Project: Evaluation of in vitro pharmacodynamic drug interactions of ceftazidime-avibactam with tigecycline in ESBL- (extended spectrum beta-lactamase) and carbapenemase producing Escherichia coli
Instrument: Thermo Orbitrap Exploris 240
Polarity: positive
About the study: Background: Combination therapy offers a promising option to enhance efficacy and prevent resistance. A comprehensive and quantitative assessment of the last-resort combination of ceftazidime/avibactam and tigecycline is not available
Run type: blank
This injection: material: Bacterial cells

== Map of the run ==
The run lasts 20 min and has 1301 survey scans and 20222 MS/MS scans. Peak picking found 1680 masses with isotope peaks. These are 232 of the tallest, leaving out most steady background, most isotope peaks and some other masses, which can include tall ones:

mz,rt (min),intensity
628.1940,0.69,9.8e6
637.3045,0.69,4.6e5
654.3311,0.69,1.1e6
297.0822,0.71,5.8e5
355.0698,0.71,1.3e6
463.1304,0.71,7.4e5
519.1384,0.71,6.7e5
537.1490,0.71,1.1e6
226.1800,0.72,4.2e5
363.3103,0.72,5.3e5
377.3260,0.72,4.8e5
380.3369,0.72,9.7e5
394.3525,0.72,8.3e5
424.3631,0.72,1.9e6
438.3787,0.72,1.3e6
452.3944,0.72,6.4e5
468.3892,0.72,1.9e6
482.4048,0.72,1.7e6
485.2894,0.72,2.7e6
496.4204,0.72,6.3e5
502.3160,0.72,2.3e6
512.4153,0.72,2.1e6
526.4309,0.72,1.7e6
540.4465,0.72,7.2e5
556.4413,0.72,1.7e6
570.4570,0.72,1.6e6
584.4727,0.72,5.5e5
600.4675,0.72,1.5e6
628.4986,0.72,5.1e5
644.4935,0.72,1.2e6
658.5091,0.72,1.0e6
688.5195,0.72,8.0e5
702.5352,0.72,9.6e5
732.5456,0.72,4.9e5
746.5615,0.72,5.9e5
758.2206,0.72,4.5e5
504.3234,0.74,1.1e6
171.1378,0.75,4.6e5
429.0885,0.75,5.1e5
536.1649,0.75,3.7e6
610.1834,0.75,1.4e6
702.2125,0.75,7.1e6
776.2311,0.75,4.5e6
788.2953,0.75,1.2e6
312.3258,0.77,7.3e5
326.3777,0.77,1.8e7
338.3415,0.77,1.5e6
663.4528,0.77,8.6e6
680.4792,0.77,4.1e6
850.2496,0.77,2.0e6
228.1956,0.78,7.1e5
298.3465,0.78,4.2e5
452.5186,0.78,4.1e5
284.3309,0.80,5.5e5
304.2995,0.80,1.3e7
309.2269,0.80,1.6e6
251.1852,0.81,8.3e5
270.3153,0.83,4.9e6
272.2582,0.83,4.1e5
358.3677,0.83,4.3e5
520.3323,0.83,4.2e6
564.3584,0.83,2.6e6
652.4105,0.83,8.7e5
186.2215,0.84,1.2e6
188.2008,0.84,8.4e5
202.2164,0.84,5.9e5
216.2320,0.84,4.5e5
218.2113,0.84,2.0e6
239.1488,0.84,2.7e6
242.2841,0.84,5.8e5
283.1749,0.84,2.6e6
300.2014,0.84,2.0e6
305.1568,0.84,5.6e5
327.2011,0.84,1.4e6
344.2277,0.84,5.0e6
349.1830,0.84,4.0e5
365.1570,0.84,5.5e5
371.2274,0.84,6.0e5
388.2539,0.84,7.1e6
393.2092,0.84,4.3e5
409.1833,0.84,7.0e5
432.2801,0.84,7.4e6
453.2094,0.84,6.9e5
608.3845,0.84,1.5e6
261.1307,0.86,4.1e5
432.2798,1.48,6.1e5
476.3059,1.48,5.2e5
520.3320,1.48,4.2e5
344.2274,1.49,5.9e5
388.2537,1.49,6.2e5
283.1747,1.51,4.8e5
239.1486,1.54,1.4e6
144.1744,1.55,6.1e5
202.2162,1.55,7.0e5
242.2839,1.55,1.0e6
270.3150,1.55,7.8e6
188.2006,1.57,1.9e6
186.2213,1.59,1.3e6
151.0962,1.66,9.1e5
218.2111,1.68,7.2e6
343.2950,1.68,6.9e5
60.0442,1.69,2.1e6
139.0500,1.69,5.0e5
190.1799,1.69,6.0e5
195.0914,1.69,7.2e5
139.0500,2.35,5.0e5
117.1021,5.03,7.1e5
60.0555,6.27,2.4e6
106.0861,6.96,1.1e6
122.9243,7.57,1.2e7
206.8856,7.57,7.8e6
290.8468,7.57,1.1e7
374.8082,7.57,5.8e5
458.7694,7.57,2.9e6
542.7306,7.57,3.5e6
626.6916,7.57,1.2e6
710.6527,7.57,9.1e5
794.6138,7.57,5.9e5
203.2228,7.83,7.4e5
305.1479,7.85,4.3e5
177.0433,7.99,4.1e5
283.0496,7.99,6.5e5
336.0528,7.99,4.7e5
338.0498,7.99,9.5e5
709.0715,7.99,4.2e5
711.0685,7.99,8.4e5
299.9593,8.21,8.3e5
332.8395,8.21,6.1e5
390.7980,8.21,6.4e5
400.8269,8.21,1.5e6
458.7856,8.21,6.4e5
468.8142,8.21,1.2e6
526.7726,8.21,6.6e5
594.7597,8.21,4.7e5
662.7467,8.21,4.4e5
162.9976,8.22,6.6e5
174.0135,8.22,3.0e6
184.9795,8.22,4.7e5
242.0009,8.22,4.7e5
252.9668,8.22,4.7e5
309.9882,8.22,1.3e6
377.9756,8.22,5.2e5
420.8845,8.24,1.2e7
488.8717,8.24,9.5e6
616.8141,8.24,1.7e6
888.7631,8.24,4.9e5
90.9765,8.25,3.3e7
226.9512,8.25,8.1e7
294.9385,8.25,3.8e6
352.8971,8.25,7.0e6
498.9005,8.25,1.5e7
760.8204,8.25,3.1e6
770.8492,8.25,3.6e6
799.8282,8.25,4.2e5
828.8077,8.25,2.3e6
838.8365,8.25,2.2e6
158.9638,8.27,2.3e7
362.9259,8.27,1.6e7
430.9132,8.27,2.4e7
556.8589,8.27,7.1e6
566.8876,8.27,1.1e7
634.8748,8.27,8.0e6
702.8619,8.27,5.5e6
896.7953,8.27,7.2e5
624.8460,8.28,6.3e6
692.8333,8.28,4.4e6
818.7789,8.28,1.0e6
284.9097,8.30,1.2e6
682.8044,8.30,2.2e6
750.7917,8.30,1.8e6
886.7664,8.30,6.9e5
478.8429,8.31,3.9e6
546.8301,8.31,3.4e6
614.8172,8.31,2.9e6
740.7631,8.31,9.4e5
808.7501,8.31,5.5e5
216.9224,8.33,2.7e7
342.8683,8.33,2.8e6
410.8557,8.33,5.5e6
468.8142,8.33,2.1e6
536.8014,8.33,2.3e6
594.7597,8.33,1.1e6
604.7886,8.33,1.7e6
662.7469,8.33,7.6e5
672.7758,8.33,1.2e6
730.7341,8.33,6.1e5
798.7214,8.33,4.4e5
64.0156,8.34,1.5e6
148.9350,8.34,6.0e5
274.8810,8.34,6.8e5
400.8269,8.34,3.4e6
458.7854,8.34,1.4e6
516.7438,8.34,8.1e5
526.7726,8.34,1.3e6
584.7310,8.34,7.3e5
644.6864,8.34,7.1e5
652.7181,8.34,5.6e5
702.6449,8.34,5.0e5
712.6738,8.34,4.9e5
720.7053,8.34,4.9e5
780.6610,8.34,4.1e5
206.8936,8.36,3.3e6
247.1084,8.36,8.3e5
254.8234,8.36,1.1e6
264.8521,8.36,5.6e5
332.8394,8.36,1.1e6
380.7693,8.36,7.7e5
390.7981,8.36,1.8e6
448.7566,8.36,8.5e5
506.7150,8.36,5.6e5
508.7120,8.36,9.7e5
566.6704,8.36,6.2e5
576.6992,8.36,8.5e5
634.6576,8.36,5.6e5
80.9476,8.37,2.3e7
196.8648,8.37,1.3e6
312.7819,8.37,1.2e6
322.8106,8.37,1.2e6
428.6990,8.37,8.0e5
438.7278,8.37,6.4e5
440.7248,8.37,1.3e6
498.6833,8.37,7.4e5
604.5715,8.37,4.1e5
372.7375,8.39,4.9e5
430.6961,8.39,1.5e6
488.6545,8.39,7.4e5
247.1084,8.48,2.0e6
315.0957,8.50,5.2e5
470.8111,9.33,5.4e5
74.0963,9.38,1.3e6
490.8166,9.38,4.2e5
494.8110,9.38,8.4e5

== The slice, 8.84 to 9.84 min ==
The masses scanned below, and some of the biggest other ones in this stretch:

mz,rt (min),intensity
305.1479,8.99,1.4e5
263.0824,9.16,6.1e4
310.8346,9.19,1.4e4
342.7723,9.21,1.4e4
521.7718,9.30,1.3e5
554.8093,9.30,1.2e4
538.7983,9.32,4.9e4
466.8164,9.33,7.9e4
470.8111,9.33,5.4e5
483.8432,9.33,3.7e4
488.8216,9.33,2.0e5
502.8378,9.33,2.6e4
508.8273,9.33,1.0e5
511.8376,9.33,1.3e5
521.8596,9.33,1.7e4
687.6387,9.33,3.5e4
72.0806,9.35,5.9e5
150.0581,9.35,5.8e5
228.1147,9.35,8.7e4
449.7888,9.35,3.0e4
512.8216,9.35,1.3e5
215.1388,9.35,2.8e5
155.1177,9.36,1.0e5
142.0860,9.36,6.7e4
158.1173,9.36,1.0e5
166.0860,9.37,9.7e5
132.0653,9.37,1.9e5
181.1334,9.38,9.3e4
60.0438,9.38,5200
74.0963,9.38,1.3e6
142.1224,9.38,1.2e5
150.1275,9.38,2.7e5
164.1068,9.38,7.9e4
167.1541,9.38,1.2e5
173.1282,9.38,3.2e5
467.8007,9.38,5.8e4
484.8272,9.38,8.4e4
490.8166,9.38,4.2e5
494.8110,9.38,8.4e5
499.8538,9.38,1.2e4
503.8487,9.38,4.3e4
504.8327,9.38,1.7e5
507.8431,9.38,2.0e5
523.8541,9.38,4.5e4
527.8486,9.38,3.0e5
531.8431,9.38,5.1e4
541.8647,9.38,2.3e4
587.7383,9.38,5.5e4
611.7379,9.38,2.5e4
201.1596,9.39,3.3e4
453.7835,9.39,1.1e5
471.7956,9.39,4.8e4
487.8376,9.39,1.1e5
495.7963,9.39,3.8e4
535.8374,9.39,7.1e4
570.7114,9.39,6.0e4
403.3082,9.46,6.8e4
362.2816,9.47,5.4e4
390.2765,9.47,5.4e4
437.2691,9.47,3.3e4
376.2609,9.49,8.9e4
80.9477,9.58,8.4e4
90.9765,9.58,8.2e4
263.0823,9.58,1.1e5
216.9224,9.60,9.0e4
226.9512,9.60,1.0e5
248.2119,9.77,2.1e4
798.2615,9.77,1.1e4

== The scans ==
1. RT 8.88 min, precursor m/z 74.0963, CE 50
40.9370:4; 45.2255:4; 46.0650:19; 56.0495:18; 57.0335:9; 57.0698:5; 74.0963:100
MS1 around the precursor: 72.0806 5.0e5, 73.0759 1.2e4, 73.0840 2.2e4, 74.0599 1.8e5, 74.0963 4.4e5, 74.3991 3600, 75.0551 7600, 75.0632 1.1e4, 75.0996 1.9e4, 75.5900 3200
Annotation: Ion formula C4H12N+; adduct and structure open.

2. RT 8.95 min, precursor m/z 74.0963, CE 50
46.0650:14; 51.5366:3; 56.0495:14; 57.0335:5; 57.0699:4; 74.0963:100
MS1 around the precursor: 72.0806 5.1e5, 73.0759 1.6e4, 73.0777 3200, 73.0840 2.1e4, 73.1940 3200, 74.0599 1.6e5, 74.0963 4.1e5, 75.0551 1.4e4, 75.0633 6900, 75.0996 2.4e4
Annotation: Ion formula C4H12N+; adduct and structure open.

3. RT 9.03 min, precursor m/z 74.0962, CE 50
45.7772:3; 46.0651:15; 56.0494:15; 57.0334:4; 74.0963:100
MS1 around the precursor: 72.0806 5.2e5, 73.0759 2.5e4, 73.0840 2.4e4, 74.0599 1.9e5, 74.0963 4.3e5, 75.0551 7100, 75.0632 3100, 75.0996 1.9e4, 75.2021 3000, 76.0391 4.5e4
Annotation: Ion formula C4H12N+; adduct and structure open.

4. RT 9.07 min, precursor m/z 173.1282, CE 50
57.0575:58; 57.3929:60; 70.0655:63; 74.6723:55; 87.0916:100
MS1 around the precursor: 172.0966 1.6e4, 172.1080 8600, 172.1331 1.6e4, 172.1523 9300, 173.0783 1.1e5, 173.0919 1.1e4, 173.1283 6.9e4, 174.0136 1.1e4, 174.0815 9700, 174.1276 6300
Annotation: Ion C8H17N2O2+, likely [M+H]+ of C8H16N2O2; structure open. The spectrum may be mixed.
Annotated peaks: m/z 70.0655 C4H8N+; m/z 87.0916 C4H11N2+

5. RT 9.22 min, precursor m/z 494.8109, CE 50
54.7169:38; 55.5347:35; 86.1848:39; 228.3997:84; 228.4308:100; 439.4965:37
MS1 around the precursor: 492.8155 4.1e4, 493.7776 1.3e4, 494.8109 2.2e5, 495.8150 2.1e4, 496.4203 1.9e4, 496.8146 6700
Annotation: Reads as inorganic or metal-containing ion. A better scan would help confirm this.

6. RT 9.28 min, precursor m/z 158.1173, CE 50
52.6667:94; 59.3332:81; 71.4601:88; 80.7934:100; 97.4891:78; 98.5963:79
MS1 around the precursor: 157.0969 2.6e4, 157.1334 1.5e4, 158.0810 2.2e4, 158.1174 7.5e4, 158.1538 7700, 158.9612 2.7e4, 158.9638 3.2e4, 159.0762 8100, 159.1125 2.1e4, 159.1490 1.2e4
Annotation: Ion formula C8H16NO2+; adduct and structure open. A better scan would help confirm this. Much of the strong signal is not assigned to this ion.

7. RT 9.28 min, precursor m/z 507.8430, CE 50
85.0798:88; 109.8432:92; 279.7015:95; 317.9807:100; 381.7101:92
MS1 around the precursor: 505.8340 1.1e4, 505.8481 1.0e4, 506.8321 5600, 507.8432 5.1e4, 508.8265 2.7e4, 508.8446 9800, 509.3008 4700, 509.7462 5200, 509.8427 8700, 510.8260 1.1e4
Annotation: Reads as inorganic or metal-containing ion.

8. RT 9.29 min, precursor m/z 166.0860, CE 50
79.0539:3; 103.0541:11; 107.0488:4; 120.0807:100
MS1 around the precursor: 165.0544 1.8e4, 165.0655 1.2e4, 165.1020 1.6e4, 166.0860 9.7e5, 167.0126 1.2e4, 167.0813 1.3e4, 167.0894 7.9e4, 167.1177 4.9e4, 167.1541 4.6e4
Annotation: [M+H]+ of C9H11NO2: Phenylalanine, NC(Cc1ccccc1)C(=O)O.
Annotated peaks: m/z 103.0541 C8H7+; m/z 120.0807 C8H10N+ phenylalanine immonium
Structure candidates for C9H11NO2 [M+H]+, most likely first: Phenylalanine, NC(Cc1ccccc1)C(=O)O 0.95; none of these 0.05

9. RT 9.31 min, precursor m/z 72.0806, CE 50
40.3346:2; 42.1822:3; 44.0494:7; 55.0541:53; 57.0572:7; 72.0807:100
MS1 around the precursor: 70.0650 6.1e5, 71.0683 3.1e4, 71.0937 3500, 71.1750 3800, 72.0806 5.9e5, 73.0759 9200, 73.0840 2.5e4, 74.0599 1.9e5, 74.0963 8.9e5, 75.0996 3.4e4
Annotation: Ion C4H10N+, likely [M+H]+ of C4H9N; structure open.
Annotated peaks: m/z 44.0494 C2H6N+; m/z 55.0541 C4H7+; m/z 72.0807 C4H10N+ (precursor)
Structure candidates, most likely first: Pyrrolidine, C1CCNC1 as [M+H]+ 0.25; 1-amino-2-methylpropan-2-ol, CC(C)(O)CN as [M+H-H2O]+ 0.05; none of these 0.70

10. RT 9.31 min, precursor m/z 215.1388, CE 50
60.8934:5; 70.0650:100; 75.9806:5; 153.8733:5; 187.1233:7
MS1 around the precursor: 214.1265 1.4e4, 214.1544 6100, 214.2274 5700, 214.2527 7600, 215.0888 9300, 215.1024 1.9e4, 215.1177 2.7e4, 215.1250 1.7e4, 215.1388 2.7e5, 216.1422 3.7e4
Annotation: Ion formula C10H19N2O3+; adduct and structure open. Likely class: Carboxylic acids and derivatives.
Annotated peaks: m/z 70.0650 C4H8N+

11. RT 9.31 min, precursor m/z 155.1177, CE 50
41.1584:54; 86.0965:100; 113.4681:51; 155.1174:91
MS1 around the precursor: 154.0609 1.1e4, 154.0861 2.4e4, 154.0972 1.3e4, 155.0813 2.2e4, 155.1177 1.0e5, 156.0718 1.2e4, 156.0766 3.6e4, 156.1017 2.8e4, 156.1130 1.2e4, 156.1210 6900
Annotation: Ion formula C8H15N2O+; adduct and structure open. A better scan would help confirm this.

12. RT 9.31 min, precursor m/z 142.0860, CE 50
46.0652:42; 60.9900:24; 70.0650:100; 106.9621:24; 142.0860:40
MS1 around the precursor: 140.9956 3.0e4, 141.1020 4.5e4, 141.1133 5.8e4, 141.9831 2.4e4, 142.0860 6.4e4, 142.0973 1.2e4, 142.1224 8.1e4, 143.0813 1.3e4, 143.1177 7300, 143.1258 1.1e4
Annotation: Ion formula C7H12NO2+; adduct and structure open.
Annotated peaks: m/z 46.0652 C2H8N+; m/z 70.0650 C4H8N+; m/z 142.0860 C7H12NO2+ (precursor)

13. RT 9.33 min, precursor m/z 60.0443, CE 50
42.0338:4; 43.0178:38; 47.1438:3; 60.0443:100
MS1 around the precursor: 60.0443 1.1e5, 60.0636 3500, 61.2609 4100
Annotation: [M+H]+ of C2H5NO, probably Acetamide, CC(N)=O.
Annotated peaks: m/z 42.0338 C2H4N+; m/z 43.0178 C2H3O+; m/z 60.0443 C2H6NO+ (precursor)
Structure candidates for C2H5NO [M+H]+, most likely first: Acetamide, CC(N)=O 0.81; none of these 0.19

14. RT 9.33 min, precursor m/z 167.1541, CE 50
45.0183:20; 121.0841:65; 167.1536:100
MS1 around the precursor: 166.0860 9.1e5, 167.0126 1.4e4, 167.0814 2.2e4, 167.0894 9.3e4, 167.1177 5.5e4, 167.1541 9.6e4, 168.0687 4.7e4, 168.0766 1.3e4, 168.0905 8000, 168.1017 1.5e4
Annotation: Ion formula C10H19N2+; adduct and structure open. Another ion of the same compound would help confirm this. The spectrum may be mixed.

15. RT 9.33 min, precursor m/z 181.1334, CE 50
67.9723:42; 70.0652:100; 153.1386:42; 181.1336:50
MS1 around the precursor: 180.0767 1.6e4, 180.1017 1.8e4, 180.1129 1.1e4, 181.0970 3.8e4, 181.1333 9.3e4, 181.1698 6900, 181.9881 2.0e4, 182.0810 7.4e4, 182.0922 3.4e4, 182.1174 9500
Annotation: Ion formula C10H17N2O+; adduct and structure open.
Annotated peaks: m/z 70.0652 C4H8N+; m/z 153.1386 C9H17N2+; m/z 181.1336 C10H17N2O+ (precursor)
Structure candidates for C10H16N2O [M+H]+, most likely first: 2-(3,4-dihydro-2H-pyrrol-4-yl)piperidine-1-carbaldehyde, O=CN1CCCCC1C1C=NCC1 0.09; Smipine, O=CN1CCCCC1C1=NCCC1 0.07; none of these 0.84

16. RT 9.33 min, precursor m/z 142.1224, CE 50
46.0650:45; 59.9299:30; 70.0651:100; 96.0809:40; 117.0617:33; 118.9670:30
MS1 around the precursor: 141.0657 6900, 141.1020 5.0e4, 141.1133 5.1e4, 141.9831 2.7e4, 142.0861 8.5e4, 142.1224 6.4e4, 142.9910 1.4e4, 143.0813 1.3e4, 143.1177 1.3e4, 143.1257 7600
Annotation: Ion formula C8H16NO+; adduct and structure open.
Annotated peaks: m/z 46.0650 C2H8N+; m/z 70.0651 C4H8N+; m/z 96.0809 C6H10N+

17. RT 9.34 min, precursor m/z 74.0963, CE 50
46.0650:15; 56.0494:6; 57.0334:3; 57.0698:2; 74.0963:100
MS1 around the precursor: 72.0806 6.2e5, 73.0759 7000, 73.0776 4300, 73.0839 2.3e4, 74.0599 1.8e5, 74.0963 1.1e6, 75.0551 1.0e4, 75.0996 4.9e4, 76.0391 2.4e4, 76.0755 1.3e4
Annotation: Ion formula C4H12N+; adduct and structure open.
Annotated peaks: m/z 46.0650 C2H8N+; m/z 57.0698 C4H9+; m/z 74.0963 C4H12N+ (precursor)

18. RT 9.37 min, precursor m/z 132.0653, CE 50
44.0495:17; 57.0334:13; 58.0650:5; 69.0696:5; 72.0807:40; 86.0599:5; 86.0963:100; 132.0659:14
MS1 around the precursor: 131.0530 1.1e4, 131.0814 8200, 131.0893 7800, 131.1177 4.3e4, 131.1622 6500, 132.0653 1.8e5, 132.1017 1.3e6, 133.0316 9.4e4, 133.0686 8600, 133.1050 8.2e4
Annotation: Ion formula C5H10NO3+; adduct and structure open. Much of the strong signal is not assigned to this ion. The spectrum may be mixed.

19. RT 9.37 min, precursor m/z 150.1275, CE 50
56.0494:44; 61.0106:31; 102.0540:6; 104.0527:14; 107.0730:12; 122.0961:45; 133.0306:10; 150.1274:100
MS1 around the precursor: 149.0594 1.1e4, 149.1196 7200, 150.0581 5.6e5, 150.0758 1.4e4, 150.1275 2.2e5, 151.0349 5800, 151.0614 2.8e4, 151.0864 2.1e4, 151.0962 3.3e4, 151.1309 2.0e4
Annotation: Ion formula C10H16N+; adduct and structure open.
Annotated peaks: m/z 56.0494 C3H6N+; m/z 107.0730 C7H9N+•; m/z 122.0961 C8H12N+; m/z 150.1274 C10H16N+ (precursor)

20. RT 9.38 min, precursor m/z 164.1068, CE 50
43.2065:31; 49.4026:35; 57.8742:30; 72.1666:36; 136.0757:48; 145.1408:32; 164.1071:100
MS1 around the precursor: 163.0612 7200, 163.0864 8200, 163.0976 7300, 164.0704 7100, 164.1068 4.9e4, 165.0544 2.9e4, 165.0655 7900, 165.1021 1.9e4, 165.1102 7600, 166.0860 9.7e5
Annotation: Ion formula C10H14NO+; adduct and structure open. Another ion of the same compound would help confirm this. Much of the strong signal is not assigned to this ion.

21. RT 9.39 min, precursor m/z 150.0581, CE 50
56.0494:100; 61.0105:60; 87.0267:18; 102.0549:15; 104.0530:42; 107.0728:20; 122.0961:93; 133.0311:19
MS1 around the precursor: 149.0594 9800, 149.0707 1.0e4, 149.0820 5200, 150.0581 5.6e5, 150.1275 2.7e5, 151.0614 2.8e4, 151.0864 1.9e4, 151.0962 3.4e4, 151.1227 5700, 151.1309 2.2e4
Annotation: [M+H]+ of C5H11NO2S, probably Methionine, CSCCC(N)C(=O)O.
Annotated peaks: m/z 56.0494 C3H6N+; m/z 61.0105 C2H5S+; m/z 87.0267 C4H7S+; m/z 102.0549 C4H8NO2+; m/z 104.0530 C4H10NS+; m/z 133.0311 C5H9O2S+
Structure candidates for C5H11NO2S [M+H]+, most likely first: Methionine, CSCCC(N)C(=O)O 0.88; none of these 0.12

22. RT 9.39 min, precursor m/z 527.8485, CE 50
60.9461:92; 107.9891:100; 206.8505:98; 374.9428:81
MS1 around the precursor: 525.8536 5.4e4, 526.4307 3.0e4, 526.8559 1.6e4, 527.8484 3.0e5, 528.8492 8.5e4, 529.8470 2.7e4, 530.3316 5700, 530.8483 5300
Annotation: Reads as inorganic or metal-containing ion.

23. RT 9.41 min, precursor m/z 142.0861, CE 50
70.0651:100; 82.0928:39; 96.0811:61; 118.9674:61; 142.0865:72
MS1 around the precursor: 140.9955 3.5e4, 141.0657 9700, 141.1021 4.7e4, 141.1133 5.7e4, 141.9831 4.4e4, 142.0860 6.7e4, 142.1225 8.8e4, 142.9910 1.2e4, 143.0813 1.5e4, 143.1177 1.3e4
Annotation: Ion formula C7H12NO2+; adduct and structure open.
Annotated peaks: m/z 70.0651 C4H8N+; m/z 96.0811 C6H10N+; m/z 142.0865 C7H12NO2+ (precursor)

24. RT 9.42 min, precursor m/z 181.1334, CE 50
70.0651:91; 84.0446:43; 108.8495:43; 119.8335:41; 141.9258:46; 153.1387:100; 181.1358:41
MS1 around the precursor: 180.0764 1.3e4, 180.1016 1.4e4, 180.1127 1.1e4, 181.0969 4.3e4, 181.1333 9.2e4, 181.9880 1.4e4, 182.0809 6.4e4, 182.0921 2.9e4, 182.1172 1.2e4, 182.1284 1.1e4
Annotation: Ion formula C10H17N2O+; adduct and structure open.
Annotated peaks: m/z 70.0651 C4H8N+; m/z 84.0446 C4H6NO+; m/z 153.1387 C9H17N2+

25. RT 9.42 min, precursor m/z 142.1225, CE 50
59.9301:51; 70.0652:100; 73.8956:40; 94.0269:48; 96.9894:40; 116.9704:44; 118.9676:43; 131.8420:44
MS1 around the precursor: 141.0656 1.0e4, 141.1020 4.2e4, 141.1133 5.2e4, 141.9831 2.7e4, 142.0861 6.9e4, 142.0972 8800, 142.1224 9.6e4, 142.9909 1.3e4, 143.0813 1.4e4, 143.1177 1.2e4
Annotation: Ion formula probably C8H16NO+. Much of the strong signal is not assigned to this ion. The spectrum may be mixed.

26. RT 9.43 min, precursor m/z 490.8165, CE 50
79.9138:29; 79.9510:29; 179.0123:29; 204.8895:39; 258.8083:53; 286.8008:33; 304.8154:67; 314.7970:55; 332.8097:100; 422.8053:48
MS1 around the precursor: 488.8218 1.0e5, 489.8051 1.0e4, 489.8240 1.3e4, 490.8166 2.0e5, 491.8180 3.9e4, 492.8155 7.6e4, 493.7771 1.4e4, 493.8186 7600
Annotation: Reads as inorganic or metal-containing ion.

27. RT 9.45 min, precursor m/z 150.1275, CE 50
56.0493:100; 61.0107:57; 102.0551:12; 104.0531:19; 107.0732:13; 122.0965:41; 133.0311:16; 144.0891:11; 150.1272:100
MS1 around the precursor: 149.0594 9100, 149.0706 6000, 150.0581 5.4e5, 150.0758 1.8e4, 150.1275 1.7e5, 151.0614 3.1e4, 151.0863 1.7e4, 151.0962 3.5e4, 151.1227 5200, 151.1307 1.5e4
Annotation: Ion formula C10H16N+; adduct and structure open.
Annotated peaks: m/z 56.0493 C3H6N+; m/z 107.0732 C7H9N+•; m/z 122.0965 C8H12N+; m/z 150.1272 C10H16N+ (precursor)

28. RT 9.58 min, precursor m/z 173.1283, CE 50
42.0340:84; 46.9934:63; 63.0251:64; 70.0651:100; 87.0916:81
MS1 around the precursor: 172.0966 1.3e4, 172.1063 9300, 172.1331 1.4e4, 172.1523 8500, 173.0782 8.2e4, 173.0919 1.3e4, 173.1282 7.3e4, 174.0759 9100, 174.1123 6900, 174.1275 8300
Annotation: Ion C8H17N2O2+, likely [M+H]+ of C8H16N2O2; structure open. The spectrum may be mixed.
Annotated peaks: m/z 42.0340 C2H4N+; m/z 70.0651 C4H8N+; m/z 87.0916 C4H11N2+

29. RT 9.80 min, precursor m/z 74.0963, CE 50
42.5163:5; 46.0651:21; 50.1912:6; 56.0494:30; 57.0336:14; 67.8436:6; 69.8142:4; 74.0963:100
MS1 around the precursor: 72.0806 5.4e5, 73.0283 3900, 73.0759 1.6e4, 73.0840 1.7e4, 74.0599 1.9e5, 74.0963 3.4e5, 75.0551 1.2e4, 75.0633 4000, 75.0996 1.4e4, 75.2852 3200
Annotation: Ion formula C4H12N+; adduct and structure open.

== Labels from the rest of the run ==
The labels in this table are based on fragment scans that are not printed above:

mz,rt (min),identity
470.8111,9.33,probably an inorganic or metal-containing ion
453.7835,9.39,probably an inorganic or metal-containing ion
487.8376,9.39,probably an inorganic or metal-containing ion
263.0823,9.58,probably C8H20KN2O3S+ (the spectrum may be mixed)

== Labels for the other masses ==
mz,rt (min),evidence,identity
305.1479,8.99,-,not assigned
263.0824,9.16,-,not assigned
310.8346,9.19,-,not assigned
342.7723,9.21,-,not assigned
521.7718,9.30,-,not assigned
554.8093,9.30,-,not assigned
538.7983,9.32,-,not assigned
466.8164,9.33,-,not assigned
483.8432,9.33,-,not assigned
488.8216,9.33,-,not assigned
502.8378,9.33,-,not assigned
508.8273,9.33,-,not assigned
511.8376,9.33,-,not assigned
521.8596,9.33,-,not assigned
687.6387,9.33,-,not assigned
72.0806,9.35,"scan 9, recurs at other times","probably C4H9N [M+H]+ (perhaps background, or a peak's tail)"
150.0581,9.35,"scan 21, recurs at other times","likely Methionine, C5H11NO2S [M+H]+ (perhaps background, or a peak's tail)"
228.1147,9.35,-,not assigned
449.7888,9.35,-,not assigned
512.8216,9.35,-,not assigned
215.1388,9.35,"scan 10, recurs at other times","C10H19N2O3+ (perhaps background, or a peak's tail)"
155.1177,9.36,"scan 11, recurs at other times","probably C8H15N2O+ (perhaps background, or a peak's tail)"
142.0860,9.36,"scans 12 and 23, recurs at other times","C7H12NO2+ (perhaps background, or a peak's tail)"
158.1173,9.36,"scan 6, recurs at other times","probably C8H16NO2+ (the spectrum may be mixed) (perhaps background, or a peak's tail)"
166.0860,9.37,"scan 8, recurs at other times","Phenylalanine, C9H11NO2 [M+H]+ (perhaps background, or a peak's tail)"
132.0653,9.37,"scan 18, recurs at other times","probably C5H10NO3+ (the spectrum may be mixed) (perhaps background, or a peak's tail)"
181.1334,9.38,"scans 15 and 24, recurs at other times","C10H17N2O+ (perhaps background, or a peak's tail)"
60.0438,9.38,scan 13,"likely Acetamide, C2H5NO [M+H]+"
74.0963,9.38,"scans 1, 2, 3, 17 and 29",probably C4H12N+
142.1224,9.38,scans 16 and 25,C8H16NO+
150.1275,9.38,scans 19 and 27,C10H16N+
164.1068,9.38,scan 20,probably C10H14NO+ (the spectrum may be mixed)
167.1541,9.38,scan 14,probably C10H19N2+ (the spectrum may be mixed)
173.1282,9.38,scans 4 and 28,probably C8H16N2O2 [M+H]+ (the spectrum may be mixed)
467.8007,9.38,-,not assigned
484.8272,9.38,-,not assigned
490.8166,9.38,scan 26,probably an inorganic or metal-containing ion
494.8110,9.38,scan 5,probably an inorganic or metal-containing ion
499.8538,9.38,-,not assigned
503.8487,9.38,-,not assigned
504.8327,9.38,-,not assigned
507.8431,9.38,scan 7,probably an inorganic or metal-containing ion
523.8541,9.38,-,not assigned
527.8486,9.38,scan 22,probably an inorganic or metal-containing ion
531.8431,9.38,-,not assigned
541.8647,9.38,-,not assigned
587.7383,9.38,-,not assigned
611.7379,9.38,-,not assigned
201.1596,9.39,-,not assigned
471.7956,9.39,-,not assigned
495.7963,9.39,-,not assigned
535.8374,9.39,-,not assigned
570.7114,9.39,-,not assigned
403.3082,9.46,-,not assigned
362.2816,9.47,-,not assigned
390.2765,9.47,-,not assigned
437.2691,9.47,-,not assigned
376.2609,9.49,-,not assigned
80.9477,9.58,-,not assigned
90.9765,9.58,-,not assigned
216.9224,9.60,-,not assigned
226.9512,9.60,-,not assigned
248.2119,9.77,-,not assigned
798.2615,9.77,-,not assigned